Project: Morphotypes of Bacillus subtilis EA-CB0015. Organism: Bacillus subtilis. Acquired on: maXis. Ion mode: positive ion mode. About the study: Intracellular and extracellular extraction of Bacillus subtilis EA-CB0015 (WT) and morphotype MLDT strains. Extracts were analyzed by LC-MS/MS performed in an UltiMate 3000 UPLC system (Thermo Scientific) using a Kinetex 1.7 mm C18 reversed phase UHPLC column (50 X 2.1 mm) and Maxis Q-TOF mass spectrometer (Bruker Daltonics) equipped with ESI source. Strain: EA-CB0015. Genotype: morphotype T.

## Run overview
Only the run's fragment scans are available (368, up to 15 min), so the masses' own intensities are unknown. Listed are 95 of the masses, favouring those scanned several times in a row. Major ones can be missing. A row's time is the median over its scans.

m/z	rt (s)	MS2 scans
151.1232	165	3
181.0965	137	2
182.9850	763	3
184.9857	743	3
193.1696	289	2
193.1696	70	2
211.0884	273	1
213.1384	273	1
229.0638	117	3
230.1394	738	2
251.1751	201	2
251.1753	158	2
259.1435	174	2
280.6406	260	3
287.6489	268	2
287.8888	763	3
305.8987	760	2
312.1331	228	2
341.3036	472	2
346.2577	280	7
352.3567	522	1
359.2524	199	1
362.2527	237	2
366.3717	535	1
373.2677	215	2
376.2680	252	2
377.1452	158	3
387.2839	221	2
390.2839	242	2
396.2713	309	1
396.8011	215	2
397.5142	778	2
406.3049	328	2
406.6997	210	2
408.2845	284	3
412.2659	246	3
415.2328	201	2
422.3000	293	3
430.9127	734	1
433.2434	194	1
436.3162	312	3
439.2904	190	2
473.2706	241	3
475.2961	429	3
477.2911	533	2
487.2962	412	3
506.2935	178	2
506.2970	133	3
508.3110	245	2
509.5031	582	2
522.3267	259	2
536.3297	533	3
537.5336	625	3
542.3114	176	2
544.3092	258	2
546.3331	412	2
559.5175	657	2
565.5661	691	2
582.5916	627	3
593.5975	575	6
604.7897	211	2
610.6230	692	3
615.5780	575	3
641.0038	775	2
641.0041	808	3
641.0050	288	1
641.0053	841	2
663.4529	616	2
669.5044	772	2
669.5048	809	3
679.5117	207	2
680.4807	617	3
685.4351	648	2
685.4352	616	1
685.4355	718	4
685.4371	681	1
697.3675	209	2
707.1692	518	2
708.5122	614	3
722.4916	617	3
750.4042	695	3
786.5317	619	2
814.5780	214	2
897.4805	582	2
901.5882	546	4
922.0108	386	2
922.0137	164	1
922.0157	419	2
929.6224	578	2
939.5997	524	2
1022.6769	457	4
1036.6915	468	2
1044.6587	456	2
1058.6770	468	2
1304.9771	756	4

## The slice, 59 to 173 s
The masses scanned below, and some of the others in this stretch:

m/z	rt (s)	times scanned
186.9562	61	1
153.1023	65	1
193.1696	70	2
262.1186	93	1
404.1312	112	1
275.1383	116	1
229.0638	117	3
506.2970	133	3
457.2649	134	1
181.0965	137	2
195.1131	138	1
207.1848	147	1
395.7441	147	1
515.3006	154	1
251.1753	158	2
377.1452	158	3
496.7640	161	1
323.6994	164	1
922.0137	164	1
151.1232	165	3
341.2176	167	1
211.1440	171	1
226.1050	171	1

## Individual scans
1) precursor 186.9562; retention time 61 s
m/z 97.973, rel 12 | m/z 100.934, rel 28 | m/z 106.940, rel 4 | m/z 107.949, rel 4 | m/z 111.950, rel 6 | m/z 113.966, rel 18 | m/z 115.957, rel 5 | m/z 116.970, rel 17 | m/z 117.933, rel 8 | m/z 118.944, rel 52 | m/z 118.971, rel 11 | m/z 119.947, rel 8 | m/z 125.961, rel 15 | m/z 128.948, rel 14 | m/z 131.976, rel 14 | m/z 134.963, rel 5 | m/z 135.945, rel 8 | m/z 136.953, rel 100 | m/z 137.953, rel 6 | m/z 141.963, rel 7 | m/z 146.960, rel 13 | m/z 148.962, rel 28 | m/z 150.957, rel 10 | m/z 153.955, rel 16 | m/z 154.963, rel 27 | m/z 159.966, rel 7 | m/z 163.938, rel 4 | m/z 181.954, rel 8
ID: Reads as inorganic or metal-containing ion. Estimated probability 0.80.

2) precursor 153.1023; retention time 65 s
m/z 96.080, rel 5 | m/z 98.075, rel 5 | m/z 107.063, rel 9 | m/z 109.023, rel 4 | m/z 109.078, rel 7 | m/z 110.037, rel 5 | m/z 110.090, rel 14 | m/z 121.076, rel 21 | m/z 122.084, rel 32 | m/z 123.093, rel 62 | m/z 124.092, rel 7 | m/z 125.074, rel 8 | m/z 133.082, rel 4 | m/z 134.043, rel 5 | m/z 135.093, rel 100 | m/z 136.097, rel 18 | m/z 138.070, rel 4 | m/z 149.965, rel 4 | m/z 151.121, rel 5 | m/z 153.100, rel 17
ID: Precursor loses H2O to 135.093, CH2O to 123.093, CH4O to 121.076. Candidate ion formulas, none certain: C8H13N2O+, score 0.92. If right, neutral C8H12N2O, [M+H]+. Under C8H13N2O+: fragment formulas: 135.093 C8H11N2+, 123.093 C7H11N2+, 121.076 C7H9N2+, 96.080 C6H10N+.

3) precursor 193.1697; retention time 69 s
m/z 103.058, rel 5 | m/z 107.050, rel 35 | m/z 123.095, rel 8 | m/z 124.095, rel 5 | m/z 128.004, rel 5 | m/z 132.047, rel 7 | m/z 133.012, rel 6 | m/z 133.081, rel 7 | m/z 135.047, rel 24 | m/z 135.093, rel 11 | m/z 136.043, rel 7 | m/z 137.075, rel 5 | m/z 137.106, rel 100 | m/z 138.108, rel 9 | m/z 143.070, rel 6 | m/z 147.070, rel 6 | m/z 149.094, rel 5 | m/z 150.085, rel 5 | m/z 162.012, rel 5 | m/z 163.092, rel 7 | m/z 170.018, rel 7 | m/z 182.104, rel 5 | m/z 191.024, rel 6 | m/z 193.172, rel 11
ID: C12H21N2+; most likely C12H20N2 as [M+H]+. No structure assigned. This scan alone may not settle the call. Estimated probability 0.74.
Annotated peaks:
193.172 precursor
137.106 C8H13N2+ (loss of C4H8)
135.093 C8H11N2+ (loss of C4H10)

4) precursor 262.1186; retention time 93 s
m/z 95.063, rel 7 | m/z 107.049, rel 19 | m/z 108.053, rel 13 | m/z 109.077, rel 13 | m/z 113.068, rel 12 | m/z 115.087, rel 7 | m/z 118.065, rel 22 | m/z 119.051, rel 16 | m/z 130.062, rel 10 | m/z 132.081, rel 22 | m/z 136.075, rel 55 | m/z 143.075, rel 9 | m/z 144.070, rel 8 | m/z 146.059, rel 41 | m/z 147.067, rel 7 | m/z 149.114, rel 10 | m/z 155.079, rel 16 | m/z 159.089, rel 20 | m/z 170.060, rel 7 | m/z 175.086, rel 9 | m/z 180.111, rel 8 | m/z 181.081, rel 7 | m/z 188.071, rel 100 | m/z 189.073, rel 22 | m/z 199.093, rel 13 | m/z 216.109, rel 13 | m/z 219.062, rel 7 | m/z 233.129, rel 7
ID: Likely Glycyl-tryptophan, NCC(=O)NC(Cc1c[nH]c2ccccc12)C(=O)O or a close isomer (C13H15N3O3, [M+H]+). Estimated probability 0.71. Likely class: Carboxylic acids and derivatives.
Annotated peaks:
188.071 C11H10NO2+ (loss of C2H6N2O)
175.086 C10H11N2O+ (loss of C3H5NO2)
170.060 C11H8NO+ (loss of C2H8N2O2)
146.059 C9H8NO+
136.075 C8H10NO+
132.081 C9H10N+
130.062 C4H8N3O2+
118.065 C8H8N+
115.087 C5H11N2O+
109.077 C6H9N2+
107.049 C7H7O+

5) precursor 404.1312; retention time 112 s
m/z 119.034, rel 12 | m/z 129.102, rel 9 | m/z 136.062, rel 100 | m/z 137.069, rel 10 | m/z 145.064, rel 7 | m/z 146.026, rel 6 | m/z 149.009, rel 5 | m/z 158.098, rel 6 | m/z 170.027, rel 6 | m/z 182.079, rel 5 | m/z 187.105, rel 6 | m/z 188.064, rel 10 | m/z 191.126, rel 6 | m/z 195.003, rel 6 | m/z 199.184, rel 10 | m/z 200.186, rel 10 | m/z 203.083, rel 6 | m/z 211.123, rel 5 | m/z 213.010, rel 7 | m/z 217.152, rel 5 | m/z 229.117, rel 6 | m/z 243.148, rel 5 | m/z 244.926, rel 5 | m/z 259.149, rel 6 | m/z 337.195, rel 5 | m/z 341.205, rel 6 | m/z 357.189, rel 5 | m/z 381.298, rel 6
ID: C14H23N5O7P+; most likely C14H22N5O7P as [M+H]+. No structure assigned. This scan alone may not settle the call. Estimated probability 0.71.
Annotated peaks:
158.098 C11H12N+
129.102 C6H13N2O+
Chance of each structure for C14H22N5O7P [M+H]+:
B-Factor, CCCCOP(=O)(O)OC1C(CO)OC(n2cnc3c(N)ncnc32)C1O (25%)
CCOP(=O)(OCC)OCC1OC(n2cnc3c(N)ncnc32)C(O)C1O (7%)
CCCCOP(=O)(O)OCC1OC(n2cnc3c(N)ncnc32)C(O)C1O (3%)
something else (65%)

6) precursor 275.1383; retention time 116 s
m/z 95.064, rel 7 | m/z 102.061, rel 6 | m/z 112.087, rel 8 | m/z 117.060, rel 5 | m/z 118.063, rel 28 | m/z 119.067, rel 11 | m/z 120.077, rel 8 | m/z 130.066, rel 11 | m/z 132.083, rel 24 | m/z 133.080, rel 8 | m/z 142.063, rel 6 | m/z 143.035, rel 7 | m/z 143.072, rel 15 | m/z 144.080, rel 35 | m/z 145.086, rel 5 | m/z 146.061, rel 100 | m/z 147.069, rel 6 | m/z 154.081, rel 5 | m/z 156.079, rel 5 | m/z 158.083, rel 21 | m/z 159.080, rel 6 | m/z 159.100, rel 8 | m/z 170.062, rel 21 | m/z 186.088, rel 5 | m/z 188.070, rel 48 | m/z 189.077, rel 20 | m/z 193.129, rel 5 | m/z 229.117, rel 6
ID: C15H19N2O3+; most likely C15H18N2O3 as [M+H]+. No structure assigned. Estimated probability 0.98.
Annotated peaks:
188.070 C11H10NO2+ (loss of C4H9NO)
159.080 C11H11O+
158.083 C7H12NO3+
146.061 C9H8NO+
144.080 C10H10N+
143.072 C7H11O3+
130.066 C9H8N+

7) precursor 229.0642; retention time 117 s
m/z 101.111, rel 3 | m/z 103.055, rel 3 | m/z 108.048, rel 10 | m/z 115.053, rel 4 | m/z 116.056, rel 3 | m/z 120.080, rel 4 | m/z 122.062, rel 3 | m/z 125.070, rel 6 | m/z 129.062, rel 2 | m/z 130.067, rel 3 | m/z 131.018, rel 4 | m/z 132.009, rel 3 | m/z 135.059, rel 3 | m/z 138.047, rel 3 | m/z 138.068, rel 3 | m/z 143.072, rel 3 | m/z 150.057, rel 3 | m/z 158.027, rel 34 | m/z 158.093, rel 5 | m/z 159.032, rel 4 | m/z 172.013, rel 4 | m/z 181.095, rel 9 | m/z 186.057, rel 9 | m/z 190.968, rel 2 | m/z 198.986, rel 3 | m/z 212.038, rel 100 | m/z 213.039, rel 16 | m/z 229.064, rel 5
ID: C9H13N2O3S+; most likely C9H12N2O3S as [M+H]+. No structure assigned. Estimated probability 0.89.
Annotated peaks:
229.064 precursor
212.038 C9H10NO3S+ (loss of NH3)
186.057 C8H12NO2S+ (loss of HNCO)
158.027 C6H8NO2S+ (loss of C3H5NO)
125.070 C6H9N2O+
115.053 C9H7+
108.048 C3H10NOS+

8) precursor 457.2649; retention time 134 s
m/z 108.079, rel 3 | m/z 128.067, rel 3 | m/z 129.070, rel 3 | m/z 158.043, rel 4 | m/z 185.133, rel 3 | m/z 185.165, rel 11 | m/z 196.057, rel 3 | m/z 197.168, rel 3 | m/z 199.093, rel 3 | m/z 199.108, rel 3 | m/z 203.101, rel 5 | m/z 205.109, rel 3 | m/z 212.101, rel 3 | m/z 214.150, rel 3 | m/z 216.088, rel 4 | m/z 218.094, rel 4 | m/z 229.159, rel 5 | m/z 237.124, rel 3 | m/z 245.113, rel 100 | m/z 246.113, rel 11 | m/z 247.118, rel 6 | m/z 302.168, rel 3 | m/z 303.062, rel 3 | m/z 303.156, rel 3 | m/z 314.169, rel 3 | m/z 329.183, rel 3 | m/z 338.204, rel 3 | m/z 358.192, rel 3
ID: C21H37N4O7+; most likely C21H36N4O7 as [M+H]+. No structure assigned. This scan alone may not settle the call. Estimated probability 0.81.
Annotated peaks:
246.113 C14H16NO3+
245.113 C10H17N2O5+
229.159 C16H21O+
216.088 C9H14NO5+
185.165 C10H21N2O+

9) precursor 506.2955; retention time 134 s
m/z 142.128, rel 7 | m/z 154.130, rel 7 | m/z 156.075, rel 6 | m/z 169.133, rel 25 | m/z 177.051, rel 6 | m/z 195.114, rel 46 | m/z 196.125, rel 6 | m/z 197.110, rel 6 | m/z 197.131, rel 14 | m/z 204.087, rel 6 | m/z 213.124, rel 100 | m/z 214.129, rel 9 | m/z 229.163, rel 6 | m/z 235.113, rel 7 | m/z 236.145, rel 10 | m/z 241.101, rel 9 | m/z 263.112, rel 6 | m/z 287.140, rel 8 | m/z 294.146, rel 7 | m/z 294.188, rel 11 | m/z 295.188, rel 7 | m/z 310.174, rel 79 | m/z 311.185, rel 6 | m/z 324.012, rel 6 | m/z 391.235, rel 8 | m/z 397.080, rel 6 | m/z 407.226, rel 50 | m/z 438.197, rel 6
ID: C25H40N5O6+; most likely C25H39N5O6 as [M+H]+. No structure assigned. Estimated probability 0.93. Likely class: Polypeptides. This scan alone may not settle the call.
Annotated peaks:
391.235 C20H31N4O4+
310.174 C10H24N5O6+
295.188 C12H27N2O6+
294.188 C20H24NO+
294.146 C14H20N3O4+
287.140 C16H19N2O3+
241.101 C19H13+
236.145 C17H18N+
235.113 C17H15O+
213.124 C10H17N2O3+
197.110 C13H13N2+
195.114 C10H15N2O2+
177.051 C5H9N2O5+
169.133 C9H17N2O+
Chance of each structure for C25H39N5O6 [M+H]+:
CC(C)C(N)C(=O)N1CCCC1C(=O)N1CCCC1C(=O)N1CCCC1C(=O)N1CCCC1C(=O)O (in silico) (18%)
something else (82%)

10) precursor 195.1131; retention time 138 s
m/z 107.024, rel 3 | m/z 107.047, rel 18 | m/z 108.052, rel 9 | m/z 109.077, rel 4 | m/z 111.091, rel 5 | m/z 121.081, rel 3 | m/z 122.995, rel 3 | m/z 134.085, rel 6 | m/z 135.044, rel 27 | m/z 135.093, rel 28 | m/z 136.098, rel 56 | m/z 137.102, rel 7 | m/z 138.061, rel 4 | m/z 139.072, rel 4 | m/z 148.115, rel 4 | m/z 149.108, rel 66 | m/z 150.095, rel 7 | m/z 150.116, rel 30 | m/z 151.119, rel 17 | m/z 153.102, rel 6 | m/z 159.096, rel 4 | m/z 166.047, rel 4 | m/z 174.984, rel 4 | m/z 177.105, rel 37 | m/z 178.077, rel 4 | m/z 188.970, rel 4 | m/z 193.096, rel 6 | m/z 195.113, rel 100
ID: The ion is C10H15N2O2+. This scan alone may not settle the call.

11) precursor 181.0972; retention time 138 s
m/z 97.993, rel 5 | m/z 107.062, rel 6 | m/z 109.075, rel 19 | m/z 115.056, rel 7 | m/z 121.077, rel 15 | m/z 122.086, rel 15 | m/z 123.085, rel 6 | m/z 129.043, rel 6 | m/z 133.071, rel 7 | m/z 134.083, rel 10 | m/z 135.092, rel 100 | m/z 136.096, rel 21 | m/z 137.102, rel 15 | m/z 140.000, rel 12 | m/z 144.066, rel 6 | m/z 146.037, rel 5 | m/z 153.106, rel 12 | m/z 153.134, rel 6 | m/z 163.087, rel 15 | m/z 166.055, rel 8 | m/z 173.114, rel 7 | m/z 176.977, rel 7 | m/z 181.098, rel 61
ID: The ion is C9H13N2O2+. This scan alone may not settle the call. Estimated probability 0.97.
Annotated peaks:
181.098 precursor
163.087 C9H11N2O+ (loss of H2O)
135.092 C8H11N2+ (loss of CH2O2)
121.077 C7H9N2+ (loss of C2H4O2)
109.075 C6H9N2+ (loss of C3H4O2)

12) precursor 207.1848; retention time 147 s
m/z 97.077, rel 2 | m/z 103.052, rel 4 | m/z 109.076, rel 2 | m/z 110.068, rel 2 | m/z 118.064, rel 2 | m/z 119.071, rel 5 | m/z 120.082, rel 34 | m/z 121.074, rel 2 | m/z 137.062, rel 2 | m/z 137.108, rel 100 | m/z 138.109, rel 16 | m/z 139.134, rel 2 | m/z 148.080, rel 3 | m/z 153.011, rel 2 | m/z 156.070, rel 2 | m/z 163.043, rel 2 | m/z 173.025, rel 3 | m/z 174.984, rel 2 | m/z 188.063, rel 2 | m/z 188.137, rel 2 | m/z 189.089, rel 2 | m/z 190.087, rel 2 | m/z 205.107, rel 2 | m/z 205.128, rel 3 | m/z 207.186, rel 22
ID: C13H23N2+; most likely C13H22N2 as [M+H]+. No structure assigned. This scan alone may not settle the call. Estimated probability 0.81.
Annotated peaks:
207.186 precursor
137.108 C8H13N2+ (loss of C5H10)
120.082 C8H10N+ (loss of C5H13N)

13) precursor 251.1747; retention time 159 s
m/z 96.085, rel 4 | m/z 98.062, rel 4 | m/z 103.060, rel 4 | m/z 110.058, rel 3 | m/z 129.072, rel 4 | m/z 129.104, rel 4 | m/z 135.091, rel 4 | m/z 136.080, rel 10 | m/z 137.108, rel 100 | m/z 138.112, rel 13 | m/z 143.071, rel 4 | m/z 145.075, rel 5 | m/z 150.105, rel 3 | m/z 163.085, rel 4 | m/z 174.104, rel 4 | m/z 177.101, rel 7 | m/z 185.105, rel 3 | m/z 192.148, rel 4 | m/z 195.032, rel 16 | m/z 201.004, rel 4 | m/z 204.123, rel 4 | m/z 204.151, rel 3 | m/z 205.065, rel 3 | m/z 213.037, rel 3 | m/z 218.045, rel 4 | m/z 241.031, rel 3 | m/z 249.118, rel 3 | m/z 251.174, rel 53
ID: C14H23N2O2+; most likely C14H22N2O2 as [M+H]+. No structure assigned. This scan alone may not settle the call. Estimated probability 0.72.
Annotated peaks:
251.174 precursor
177.101 C10H13N2O+ (loss of C4H10O)
137.108 C8H13N2+

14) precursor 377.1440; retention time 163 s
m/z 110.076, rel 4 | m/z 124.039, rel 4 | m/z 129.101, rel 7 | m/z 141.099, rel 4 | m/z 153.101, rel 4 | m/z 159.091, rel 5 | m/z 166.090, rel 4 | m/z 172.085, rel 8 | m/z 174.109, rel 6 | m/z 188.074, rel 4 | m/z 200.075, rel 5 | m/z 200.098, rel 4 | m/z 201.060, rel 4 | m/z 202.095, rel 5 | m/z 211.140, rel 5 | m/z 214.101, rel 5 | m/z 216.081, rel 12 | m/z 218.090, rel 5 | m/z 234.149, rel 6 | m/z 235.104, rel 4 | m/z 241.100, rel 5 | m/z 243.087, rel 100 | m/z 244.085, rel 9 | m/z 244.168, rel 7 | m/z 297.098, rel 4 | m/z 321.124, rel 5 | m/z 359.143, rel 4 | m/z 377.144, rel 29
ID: [M+H]+ of C17H20N4O6; best candidate, uncertain: Riboflavin, Cc1cc2nc3c(=O)[nH]c(=O)nc-3n(CC(O)C(O)C(O)CO)c2cc1C. Estimated probability 0.61. Likely class: Pteridines and derivatives.
Annotated peaks:
377.144 precursor
297.098 C15H13N4O3+
235.104 C7H15N4O5+
234.149 C14H20NO2+
216.081 C16H10N+
159.091 C10H11N2+
Chance of each structure for C17H20N4O6 [M+H]+:
Riboflavin, Cc1cc2nc3c(=O)[nH]c(=O)nc-3n(CC(O)C(O)C(O)CO)c2cc1C (61%)
Cc1cc2nc(-c3nnco3)c(=O)n(CC(O)C(O)C(O)CO)c2cc1C (11%)
Cc1cc2nc3[nH]c(=O)n(CC(O)C(O)C(O)CO)c(=O)c3nc2cc1C (5%)
Cc1cccc2c1nc1c(=O)n(C)c(=O)nc-1n2CC(O)C(O)C(O)CO (5%)
Cc1cc2nc3c(=O)[nH]c(=O)[nH]c3nc2cc1CCC(O)C(O)C(O)CO (4%)
something else (14%)

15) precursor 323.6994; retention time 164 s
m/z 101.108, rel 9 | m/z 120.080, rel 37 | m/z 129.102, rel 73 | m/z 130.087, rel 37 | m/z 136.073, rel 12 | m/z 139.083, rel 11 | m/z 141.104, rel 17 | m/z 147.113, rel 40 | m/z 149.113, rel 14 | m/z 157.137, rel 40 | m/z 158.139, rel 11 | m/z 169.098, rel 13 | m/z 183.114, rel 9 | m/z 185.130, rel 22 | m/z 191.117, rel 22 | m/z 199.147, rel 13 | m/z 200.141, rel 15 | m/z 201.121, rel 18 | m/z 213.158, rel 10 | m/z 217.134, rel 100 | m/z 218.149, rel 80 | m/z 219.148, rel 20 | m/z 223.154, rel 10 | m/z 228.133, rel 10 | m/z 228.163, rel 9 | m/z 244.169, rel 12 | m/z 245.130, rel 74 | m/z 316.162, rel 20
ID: Low-mass fragments fit 101.108 C5H13N2+.

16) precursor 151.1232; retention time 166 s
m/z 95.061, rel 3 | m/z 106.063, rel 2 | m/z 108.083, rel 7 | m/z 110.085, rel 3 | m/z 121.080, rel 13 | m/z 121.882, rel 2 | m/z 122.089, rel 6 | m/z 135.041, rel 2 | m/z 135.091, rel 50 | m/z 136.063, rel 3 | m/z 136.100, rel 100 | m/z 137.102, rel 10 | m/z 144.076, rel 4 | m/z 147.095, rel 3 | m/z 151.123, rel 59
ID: [M+H]+ of C9H14N2; best candidate, uncertain: 2-ethyl-3,5,6-trimethylpyrazine, CCc1nc(C)c(C)nc1C. This scan alone may not settle the call. Estimated probability 0.51.
Annotated peaks:
151.123 precursor
135.091 C8H11N2+ (loss of CH4)
Chance of each structure for C9H14N2 [M+H]+:
2-ethyl-3,5,6-trimethylpyrazine, CCc1nc(C)c(C)nc1C (51%)
Diethylmethyl pyrazine, CCc1ncc(C)nc1CC (6%)
something else (43%)

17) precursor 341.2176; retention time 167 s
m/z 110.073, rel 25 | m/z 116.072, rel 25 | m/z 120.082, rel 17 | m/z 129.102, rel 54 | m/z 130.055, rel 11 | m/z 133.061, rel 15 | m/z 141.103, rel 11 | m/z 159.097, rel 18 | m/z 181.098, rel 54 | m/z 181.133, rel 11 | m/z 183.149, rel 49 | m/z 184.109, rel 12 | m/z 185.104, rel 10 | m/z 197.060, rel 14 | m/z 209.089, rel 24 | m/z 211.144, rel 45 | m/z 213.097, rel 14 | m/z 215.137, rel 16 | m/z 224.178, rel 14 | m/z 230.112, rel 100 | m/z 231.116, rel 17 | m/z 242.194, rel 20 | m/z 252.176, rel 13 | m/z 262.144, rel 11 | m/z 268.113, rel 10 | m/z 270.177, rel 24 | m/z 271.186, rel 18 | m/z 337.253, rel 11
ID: Low-mass fragments fit 120.082 C8H10N+, 116.072 C5H10NO2+.

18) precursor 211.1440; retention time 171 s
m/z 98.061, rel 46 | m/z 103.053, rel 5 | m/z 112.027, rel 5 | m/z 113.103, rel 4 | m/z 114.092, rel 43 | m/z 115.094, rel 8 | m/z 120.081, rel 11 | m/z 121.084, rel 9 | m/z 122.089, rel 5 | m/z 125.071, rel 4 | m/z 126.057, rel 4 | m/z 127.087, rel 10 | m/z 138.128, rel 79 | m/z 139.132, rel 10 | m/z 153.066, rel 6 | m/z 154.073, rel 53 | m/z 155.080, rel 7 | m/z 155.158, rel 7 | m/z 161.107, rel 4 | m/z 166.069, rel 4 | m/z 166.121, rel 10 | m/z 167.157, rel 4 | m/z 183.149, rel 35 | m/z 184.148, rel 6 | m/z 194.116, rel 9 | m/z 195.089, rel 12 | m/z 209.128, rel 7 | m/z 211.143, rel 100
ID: The ion is C11H19N2O2+. Estimated probability 1.00. Likely class: Carboxylic acids and derivatives.
Annotated peaks:
211.143 precursor
194.116 C11H16NO2+ (loss of NH3)
183.149 C10H19N2O+ (loss of CO)
161.107 C10H13N2+
153.066 C7H9N2O2+ (loss of C4H10)
138.128 C9H16N+ (loss of C2H3NO2)
127.087 C6H11N2O+ (loss of C5H8O)
125.071 C6H9N2O+ (loss of C5H10O)
120.081 C8H10N+ (loss of C3H9NO2)
114.092 C6H12NO+ (loss of C5H7NO)
103.053 C8H7+
98.061 C5H8NO+

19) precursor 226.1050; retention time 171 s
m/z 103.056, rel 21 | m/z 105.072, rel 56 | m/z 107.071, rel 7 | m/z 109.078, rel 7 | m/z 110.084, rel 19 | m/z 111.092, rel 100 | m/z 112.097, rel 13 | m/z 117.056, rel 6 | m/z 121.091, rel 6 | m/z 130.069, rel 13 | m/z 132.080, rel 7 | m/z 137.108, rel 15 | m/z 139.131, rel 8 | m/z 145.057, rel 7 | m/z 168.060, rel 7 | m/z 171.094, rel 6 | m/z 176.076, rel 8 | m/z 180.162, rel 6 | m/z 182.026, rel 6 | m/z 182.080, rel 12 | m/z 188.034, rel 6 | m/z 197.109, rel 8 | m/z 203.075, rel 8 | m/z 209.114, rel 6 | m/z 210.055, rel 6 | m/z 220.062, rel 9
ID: Ion formula probably C11H16NO4+. This ion alone may not settle the call.

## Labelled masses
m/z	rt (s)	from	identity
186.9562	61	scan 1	probably an inorganic or metal-containing ion
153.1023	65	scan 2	not assigned
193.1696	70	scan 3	probably C12H20N2 [M+H]+
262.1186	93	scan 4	likely Glycyl-tryptophan or an isomer, C13H15N3O3 [M+H]+
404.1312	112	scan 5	probably C14H22N5O7P [M+H]+
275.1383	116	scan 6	probably C15H18N2O3 [M+H]+
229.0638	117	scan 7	probably C9H12N2O3S [M+H]+
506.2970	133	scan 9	probably C25H39N5O6 [M+H]+
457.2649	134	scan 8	probably C21H36N4O7 [M+H]+
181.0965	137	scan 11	probably C9H13N2O2+
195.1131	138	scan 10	probably C10H15N2O2+
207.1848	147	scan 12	probably C13H22N2 [M+H]+
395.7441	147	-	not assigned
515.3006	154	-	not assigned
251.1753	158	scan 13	probably C14H22N2O2 [M+H]+
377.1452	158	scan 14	tentatively Riboflavin, C17H20N4O6 [M+H]+
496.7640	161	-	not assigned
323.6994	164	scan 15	not assigned
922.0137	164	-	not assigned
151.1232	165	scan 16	tentatively 2-ethyl-3,5,6-trimethylpyrazine, C9H14N2 [M+H]+
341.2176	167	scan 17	not assigned
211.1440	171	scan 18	C11H19N2O2+
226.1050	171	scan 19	tentatively C11H16NO4+